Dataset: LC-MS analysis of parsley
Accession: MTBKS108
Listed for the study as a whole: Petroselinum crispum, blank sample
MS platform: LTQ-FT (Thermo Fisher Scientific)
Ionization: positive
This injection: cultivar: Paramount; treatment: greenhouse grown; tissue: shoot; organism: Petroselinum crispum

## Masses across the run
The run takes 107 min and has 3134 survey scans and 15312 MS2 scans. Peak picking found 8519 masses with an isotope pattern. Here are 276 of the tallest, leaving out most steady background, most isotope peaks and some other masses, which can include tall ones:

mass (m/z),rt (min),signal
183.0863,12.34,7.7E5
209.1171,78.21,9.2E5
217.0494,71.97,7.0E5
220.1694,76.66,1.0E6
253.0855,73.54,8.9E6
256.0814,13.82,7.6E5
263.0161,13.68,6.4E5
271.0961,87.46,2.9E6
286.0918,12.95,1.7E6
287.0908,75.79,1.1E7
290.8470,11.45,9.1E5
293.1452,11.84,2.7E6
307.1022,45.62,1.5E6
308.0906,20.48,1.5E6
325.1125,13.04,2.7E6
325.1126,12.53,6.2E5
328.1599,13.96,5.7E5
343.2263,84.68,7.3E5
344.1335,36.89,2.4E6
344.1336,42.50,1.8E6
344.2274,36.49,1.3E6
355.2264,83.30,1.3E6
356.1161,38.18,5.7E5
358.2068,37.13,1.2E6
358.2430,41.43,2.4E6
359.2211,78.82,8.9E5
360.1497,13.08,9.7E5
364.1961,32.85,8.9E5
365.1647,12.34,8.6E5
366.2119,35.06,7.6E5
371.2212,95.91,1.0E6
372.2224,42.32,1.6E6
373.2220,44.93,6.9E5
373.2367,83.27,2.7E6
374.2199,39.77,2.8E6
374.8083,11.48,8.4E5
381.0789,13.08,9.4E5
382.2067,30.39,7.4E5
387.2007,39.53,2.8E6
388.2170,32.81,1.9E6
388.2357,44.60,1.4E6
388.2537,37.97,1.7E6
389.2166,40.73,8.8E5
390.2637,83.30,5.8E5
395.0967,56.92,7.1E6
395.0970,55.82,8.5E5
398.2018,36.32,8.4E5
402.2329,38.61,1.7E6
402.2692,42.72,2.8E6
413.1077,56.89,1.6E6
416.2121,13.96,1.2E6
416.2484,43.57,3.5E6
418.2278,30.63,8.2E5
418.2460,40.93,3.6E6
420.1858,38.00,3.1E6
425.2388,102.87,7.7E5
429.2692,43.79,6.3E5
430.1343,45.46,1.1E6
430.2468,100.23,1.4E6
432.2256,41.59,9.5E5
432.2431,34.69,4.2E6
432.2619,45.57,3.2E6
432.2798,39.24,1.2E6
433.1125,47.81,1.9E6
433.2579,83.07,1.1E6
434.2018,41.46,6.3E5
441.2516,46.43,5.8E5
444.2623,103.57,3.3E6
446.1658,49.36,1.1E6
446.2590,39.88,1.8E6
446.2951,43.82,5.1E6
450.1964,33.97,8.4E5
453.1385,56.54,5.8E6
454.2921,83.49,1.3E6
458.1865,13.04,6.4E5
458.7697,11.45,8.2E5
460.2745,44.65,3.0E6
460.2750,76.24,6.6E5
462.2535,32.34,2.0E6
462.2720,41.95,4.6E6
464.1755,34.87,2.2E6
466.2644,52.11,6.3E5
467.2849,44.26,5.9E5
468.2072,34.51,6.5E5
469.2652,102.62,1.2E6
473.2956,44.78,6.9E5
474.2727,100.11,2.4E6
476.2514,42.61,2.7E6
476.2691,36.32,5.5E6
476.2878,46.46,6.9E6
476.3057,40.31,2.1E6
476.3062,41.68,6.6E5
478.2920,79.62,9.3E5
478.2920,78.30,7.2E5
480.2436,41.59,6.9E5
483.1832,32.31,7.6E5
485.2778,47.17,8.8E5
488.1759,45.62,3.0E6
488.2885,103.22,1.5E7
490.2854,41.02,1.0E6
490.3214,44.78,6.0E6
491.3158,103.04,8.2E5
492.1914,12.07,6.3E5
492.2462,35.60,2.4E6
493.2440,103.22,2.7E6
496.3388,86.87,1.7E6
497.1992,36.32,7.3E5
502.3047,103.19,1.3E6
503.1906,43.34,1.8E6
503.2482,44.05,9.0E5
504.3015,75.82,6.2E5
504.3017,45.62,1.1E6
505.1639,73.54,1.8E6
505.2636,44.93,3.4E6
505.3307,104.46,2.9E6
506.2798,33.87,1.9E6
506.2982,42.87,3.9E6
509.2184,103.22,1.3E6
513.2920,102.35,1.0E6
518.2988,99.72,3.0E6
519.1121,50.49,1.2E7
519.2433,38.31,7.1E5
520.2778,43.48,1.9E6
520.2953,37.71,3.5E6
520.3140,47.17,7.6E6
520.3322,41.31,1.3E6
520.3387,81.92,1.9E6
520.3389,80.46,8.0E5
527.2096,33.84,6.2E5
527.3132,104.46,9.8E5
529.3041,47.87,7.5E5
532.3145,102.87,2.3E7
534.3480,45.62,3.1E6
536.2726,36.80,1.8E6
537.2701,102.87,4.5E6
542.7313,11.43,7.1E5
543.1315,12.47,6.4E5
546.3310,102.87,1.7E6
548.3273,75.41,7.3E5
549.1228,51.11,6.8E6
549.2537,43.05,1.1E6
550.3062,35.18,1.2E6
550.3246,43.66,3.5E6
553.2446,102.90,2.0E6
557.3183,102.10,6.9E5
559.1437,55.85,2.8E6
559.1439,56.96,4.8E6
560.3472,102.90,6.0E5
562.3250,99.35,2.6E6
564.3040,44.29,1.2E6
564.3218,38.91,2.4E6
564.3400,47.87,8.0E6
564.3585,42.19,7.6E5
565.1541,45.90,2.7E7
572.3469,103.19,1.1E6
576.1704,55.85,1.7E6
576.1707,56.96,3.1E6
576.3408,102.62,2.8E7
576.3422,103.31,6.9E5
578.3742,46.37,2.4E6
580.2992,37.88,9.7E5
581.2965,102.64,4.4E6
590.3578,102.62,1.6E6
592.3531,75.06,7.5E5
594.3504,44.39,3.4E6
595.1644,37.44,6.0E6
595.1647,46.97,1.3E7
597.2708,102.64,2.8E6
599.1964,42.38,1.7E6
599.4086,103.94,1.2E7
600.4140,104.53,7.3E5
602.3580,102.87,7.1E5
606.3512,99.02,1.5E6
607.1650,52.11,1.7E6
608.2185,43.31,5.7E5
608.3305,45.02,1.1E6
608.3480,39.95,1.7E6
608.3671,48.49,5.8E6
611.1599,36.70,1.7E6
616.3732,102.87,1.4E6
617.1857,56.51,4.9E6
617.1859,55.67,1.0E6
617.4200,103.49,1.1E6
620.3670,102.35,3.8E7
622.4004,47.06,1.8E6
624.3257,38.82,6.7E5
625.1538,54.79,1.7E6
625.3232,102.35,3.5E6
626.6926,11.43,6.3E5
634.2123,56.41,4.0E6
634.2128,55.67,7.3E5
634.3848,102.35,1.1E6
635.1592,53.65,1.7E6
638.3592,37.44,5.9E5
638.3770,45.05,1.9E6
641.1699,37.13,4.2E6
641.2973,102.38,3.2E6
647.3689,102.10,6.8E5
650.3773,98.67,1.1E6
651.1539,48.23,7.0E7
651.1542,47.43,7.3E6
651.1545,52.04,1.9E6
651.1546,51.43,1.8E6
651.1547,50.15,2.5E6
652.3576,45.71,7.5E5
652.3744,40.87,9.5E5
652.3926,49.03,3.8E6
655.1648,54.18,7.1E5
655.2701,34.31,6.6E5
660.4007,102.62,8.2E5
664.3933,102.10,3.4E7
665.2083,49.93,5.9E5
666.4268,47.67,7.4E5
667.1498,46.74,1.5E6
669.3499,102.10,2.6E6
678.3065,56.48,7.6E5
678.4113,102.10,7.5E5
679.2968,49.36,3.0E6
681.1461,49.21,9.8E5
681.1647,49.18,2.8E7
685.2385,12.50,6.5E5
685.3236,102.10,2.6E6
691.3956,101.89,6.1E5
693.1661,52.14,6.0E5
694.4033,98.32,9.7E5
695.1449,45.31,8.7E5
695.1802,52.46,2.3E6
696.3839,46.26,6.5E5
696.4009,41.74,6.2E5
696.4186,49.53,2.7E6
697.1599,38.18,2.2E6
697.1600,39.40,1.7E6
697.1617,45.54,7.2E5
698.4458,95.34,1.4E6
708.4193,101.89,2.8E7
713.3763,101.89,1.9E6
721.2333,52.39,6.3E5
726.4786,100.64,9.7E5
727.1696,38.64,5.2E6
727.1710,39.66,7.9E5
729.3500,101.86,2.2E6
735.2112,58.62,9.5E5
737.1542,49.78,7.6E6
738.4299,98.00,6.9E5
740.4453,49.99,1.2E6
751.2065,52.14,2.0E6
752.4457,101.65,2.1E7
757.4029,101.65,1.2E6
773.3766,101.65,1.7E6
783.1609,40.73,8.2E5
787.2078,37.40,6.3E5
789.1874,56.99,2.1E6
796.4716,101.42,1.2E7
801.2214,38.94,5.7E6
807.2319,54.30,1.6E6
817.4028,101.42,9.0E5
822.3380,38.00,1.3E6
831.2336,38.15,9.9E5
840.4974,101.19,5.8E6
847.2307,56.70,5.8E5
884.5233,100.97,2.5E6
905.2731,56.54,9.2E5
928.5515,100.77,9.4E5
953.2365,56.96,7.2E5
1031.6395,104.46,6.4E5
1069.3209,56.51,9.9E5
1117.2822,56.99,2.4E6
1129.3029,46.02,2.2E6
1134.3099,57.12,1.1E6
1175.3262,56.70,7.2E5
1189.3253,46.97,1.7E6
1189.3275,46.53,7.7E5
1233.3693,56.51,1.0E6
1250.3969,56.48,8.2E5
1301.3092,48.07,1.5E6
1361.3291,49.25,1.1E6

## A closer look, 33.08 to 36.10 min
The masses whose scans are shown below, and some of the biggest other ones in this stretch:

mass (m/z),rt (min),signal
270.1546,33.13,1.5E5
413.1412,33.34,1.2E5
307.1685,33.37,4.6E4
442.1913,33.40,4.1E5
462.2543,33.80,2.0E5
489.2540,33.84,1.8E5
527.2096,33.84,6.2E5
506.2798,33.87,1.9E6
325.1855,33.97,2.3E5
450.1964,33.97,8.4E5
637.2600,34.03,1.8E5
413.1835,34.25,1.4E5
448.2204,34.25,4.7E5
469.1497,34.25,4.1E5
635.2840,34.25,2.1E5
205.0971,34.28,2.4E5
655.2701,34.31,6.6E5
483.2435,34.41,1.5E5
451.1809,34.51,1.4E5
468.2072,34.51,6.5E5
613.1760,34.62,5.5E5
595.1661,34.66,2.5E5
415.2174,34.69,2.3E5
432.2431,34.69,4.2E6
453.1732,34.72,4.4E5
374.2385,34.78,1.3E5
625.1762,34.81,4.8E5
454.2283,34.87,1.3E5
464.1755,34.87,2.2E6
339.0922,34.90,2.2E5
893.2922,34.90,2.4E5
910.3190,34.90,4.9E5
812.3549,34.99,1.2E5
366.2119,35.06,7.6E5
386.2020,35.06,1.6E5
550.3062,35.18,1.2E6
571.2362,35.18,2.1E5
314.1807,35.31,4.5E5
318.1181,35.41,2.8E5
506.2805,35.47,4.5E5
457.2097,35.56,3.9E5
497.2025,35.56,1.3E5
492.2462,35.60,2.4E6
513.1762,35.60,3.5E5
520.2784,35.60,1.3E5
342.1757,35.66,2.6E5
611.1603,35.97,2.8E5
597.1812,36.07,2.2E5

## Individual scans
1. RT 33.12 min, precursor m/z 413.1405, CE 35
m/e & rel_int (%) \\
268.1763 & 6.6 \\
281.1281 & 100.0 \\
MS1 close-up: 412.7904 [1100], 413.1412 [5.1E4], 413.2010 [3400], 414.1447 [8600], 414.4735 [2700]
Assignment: Best ion formula, uncertain: C15H21N6O8+. This scan alone may not settle the call.

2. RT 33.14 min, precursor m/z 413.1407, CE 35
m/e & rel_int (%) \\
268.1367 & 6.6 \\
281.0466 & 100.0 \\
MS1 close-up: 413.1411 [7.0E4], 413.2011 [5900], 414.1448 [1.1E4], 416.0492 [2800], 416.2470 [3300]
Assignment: Tentatively N6-Threonylcarbamoyladenosine, CC(O)C(NC(=O)Nc1ncnc2c1ncn2C1OC(CO)C(O)C1O)C(=O)O (C15H20N6O8, [M+H]+). This scan alone may not settle the call.
Chance of each structure for C15H20N6O8 [M+H]+:
  N6-Threonylcarbamoyladenosine, CC(O)C(NC(=O)Nc1ncnc2c1ncn2C1OC(CO)C(O)C1O)C(=O)O (0.61)
  other (0.39)

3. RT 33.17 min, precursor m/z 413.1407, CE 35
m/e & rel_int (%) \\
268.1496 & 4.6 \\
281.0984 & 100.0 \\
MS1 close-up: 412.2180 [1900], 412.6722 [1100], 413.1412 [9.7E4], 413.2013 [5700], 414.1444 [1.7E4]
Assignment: Tentatively N6-Threonylcarbamoyladenosine, CC(O)C(NC(=O)Nc1ncnc2c1ncn2C1OC(CO)C(O)C1O)C(=O)O (C15H20N6O8, [M+H]+).
Chance of each structure for C15H20N6O8 [M+H]+:
  N6-Threonylcarbamoyladenosine, CC(O)C(NC(=O)Nc1ncnc2c1ncn2C1OC(CO)C(O)C1O)C(=O)O (0.65)
  other (0.35)

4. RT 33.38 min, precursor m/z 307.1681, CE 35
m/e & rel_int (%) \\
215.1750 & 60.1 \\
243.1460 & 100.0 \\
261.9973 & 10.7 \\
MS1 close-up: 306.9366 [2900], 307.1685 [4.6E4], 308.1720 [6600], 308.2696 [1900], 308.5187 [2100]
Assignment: Tentative formulas, best first: C13H27N2O4S+, score 0.67. The first would be C13H26N2O4S as [M+H]+. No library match.

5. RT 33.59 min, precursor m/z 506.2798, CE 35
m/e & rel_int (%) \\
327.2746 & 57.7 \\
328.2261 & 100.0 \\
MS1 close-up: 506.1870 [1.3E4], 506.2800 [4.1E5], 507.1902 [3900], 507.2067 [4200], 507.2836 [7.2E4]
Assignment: No formula scored well. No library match.

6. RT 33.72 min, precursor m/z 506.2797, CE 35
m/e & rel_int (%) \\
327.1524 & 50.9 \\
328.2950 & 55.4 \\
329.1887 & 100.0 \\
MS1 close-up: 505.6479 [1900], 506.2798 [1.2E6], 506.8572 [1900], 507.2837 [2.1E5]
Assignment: No formula scored well. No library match.

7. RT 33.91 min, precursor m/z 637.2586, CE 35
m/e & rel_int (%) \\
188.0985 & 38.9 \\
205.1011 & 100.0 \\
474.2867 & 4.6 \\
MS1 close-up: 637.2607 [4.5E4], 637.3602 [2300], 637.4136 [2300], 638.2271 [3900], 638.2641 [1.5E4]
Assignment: No formula scored well. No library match.

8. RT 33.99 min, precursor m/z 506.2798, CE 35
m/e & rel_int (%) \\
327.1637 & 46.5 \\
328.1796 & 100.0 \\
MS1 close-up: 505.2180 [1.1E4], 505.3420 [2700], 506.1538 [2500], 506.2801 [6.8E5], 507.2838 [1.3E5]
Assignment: Tentative formulas, best first: C24H46NO6P2+, score 0.37. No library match.

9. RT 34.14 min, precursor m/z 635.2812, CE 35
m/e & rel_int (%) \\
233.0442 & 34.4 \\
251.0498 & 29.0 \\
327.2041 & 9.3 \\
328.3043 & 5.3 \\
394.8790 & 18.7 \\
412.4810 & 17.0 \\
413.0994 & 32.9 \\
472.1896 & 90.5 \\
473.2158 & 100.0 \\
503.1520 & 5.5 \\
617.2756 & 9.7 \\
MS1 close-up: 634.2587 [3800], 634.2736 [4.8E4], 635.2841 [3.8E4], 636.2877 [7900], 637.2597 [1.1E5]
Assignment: Tentative formulas, best first: C23H47N4O14S+, score 0.43. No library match.

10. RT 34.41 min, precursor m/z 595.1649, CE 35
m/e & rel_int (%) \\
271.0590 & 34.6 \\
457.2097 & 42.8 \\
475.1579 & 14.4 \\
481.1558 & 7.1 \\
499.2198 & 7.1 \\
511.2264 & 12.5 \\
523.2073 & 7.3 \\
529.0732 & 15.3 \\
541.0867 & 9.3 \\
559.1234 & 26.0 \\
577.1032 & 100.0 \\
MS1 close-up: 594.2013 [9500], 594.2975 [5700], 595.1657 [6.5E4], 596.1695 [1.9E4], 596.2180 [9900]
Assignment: Best ion formula, uncertain: C27H31O15+. Some main peaks are unassigned, so the spectrum may be mixed.

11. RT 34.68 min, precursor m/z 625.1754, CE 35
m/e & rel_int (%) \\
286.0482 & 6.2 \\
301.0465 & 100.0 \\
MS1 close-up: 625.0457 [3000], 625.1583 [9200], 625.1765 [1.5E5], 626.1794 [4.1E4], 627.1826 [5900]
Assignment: Best ion formula, uncertain: C28H33O16+. This scan alone may not settle the call. Some main peaks are unassigned, so the spectrum may be mixed.

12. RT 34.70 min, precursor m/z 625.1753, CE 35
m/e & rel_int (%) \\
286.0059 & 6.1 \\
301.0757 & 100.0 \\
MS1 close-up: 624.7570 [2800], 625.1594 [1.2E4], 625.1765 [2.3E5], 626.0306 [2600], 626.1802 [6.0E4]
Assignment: Best ion formula, uncertain: C28H33O16+.
Chance of each structure:
  Peonidin-3,5-O-di-beta-glucoside, COc1cc(-c2[o+]c3cc(O)cc(OC4OC(CO)C(O)C(O)C4O)c3cc2OC2OC(CO)C(O)C(O)C2O)ccc1O as [M]+ (0.18)
  COc1cc(-c2[o+]c3cc(O)cc(O)c3cc2OC2OC(CO)C(O)C(O)C2OC2OC(CO)C(O)C(O)C2O)ccc1O as [M]+ (0.05)
  COc1cc(-c2[o+]c3cc(O)cc(O)c3cc2OC2OC(CO)C(OC3OC(CO)C(O)C(O)C3O)C(O)C2O)ccc1O as [M]+ (0.04)
  COc1cc(-c2[o+]c3cc(O)cc(O)c3cc2OC2OC(COC3OC(CO)C(O)C(O)C3O)C(O)C(O)C2O)ccc1O as [M]+ (0.04)
  COc1cc(O)c2c(=O)cc(-c3ccc(OC4OC(COC5OC(CO)C(O)C(O)C5O)C(O)C(O)C4O)c(O)c3)oc2c1 as [M+H]+ (0.03)
  other (0.66)
Fragment ions:
  301.0757 C9H17O11+

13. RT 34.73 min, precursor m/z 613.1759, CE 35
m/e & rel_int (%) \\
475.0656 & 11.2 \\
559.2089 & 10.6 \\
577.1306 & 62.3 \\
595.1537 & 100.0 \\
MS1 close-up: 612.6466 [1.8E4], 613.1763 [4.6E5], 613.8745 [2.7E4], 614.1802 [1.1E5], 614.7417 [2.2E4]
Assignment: Best ion formula, uncertain: C27H33O16+. Another ion of the same compound would help confirm this. Some main peaks are unassigned, so the spectrum may be mixed.

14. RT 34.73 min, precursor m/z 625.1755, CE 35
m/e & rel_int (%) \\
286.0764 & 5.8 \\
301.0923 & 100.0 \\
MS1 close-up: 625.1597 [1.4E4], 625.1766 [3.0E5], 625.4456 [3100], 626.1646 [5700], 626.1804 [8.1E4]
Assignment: Best ion formula, uncertain: C28H33O16+. This scan alone may not settle the call.
Chance of each structure:
  Peonidin-3,5-O-di-beta-glucoside, COc1cc(-c2[o+]c3cc(O)cc(OC4OC(CO)C(O)C(O)C4O)c3cc2OC2OC(CO)C(O)C(O)C2O)ccc1O as [M]+ (0.15)
  COc1cc(-c2[o+]c3cc(O)cc(O)c3cc2OC2OC(CO)C(O)C(O)C2OC2OC(CO)C(O)C(O)C2O)ccc1O as [M]+ (0.04)
  COc1cc(-c2[o+]c3cc(O)cc(O)c3cc2OC2OC(CO)C(OC3OC(CO)C(O)C(O)C3O)C(O)C2O)ccc1O as [M]+ (0.03)
  COc1cc(-c2[o+]c3cc(O)cc(O)c3cc2OC2OC(COC3OC(CO)C(O)C(O)C3O)C(O)C(O)C2O)ccc1O as [M]+ (0.03)
  COc1cc(O)c2c(=O)cc(-c3ccc(OC4OC(COC5OC(CO)C(O)C(O)C5O)C(O)C(O)C4O)c(O)c3)oc2c1 as [M+H]+ (0.03)
  other (0.72)
Fragment ions:
  301.0923 C13H17O8+

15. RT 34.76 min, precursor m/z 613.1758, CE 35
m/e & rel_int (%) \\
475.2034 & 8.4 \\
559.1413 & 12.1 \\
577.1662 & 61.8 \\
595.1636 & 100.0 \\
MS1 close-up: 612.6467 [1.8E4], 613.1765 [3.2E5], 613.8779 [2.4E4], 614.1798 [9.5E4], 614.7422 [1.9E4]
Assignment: Tentative formulas, best first: C30H34N2O8PS+, score 0.19. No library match.

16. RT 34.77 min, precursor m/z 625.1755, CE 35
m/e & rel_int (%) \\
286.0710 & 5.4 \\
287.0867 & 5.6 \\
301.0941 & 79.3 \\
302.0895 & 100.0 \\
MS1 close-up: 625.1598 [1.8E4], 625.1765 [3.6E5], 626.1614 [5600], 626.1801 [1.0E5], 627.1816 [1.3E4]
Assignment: Best ion formula, uncertain: C28H33O16+. This scan alone may not settle the call. Some main peaks are unassigned, so the spectrum may be mixed.

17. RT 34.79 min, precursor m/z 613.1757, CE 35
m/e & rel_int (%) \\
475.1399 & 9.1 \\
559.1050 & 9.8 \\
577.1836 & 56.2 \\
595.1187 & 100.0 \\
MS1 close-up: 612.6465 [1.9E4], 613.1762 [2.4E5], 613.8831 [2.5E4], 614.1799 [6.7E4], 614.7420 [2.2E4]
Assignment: Best ion formula, uncertain: C27H33O16+. Another ion of the same compound would help confirm this. Some main peaks are unassigned, so the spectrum may be mixed.

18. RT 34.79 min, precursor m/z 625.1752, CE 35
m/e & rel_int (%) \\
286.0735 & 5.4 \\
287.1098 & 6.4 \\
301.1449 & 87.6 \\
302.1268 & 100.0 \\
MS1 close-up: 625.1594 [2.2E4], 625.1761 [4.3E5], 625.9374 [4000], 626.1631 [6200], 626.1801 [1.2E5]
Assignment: Best ion formula, uncertain: C28H33O16+. This scan alone may not settle the call. Some main peaks are unassigned, so the spectrum may be mixed.

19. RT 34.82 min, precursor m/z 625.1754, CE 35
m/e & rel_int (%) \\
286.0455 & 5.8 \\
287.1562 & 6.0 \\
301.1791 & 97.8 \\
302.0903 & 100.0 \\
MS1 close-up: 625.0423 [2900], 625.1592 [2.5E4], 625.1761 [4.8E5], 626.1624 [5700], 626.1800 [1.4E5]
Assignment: Best ion formula, uncertain: C28H33O16+. This scan alone may not settle the call. Some main peaks are unassigned, so the spectrum may be mixed.

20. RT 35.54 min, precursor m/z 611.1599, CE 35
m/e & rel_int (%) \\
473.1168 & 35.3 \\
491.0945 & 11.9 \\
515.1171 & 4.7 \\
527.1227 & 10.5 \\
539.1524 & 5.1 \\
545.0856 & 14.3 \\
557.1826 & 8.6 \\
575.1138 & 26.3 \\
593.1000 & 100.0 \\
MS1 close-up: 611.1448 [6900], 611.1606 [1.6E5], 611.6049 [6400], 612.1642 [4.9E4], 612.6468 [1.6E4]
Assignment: Best ion formula, uncertain: C27H31O16+. This scan alone may not settle the call. Some main peaks are unassigned, so the spectrum may be mixed.

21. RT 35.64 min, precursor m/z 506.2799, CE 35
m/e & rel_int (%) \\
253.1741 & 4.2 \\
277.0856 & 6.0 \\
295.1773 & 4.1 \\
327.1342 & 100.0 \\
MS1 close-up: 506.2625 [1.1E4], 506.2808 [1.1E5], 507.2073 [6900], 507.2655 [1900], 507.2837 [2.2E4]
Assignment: No formula scored well. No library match.

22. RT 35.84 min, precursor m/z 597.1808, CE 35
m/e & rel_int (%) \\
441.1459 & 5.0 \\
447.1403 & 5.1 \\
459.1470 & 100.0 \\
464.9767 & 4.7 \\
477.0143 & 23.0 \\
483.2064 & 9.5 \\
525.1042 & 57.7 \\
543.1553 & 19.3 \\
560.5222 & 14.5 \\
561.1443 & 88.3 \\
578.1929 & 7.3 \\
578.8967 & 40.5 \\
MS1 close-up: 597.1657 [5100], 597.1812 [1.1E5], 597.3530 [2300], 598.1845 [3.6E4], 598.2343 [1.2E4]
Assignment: Best ion formula, uncertain: C27H33O15+. This scan alone may not settle the call. Some main peaks are unassigned, so the spectrum may be mixed.

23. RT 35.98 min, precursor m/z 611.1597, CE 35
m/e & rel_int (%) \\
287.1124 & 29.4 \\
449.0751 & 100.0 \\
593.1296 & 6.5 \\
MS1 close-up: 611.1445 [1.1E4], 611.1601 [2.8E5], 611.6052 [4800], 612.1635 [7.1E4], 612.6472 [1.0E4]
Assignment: Composition C27H31O16+; not identified further. This scan alone may not settle the call.

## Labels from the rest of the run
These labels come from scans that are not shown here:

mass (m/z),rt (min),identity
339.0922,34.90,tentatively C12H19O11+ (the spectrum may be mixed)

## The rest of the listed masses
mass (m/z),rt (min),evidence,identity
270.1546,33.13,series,"probably an ethoxylated polymer, one of a series with steps of C2H4O"
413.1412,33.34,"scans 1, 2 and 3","tentatively N6-Threonylcarbamoyladenosine, C15H20N6O8 [M+H]+"
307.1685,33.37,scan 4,no label
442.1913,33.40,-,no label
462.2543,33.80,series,"probably an ethoxylated polymer, one of a series with steps of C2H4O"
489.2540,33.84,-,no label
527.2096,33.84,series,"probably an ethoxylated polymer, one of a series with steps of C2H4O"
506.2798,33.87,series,"probably an ethoxylated polymer, one of a series with steps of C2H4O"
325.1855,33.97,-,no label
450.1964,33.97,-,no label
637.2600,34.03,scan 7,no label
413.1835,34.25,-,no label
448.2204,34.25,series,"probably an ethoxylated polymer, one of a series with steps of C2H4O"
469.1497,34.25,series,"probably an ethoxylated polymer, one of a series with steps of C2H4O"
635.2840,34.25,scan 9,no label
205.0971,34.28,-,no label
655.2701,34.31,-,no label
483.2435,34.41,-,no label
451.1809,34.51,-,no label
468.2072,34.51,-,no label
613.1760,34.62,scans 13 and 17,tentatively C27H33O16+ (the spectrum may be mixed)
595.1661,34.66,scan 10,tentatively C27H31O15+ (the spectrum may be mixed)
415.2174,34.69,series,"probably an ethoxylated polymer, one of a series with steps of C2H4O"
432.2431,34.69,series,"probably an ethoxylated polymer, one of a series with steps of C2H4O"
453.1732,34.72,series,"probably an ethoxylated polymer, one of a series with steps of C2H4O"
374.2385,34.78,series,"probably an ethoxylated polymer, one of a series with steps of C2H4O"
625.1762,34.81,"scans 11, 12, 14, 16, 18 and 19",tentatively C28H33O16+ (the spectrum may be mixed)
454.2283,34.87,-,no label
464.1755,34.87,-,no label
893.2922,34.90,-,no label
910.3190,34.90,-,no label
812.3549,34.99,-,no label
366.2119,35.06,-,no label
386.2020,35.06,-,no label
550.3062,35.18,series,"probably an ethoxylated polymer, one of a series with steps of C2H4O"
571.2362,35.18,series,"probably an ethoxylated polymer, one of a series with steps of C2H4O"
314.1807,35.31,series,"probably an ethoxylated polymer, one of a series with steps of C2H4O"
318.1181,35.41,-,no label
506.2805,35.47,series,"probably an ethoxylated polymer, one of a series with steps of C2H4O"
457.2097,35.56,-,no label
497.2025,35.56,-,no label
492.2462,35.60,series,"probably an ethoxylated polymer, one of a series with steps of C2H4O"
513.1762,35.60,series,"probably an ethoxylated polymer, one of a series with steps of C2H4O"
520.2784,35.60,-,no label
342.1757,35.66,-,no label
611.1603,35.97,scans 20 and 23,tentatively C27H31O16+ (the spectrum may be mixed)
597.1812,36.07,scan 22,tentatively C27H33O15+ (the spectrum may be mixed)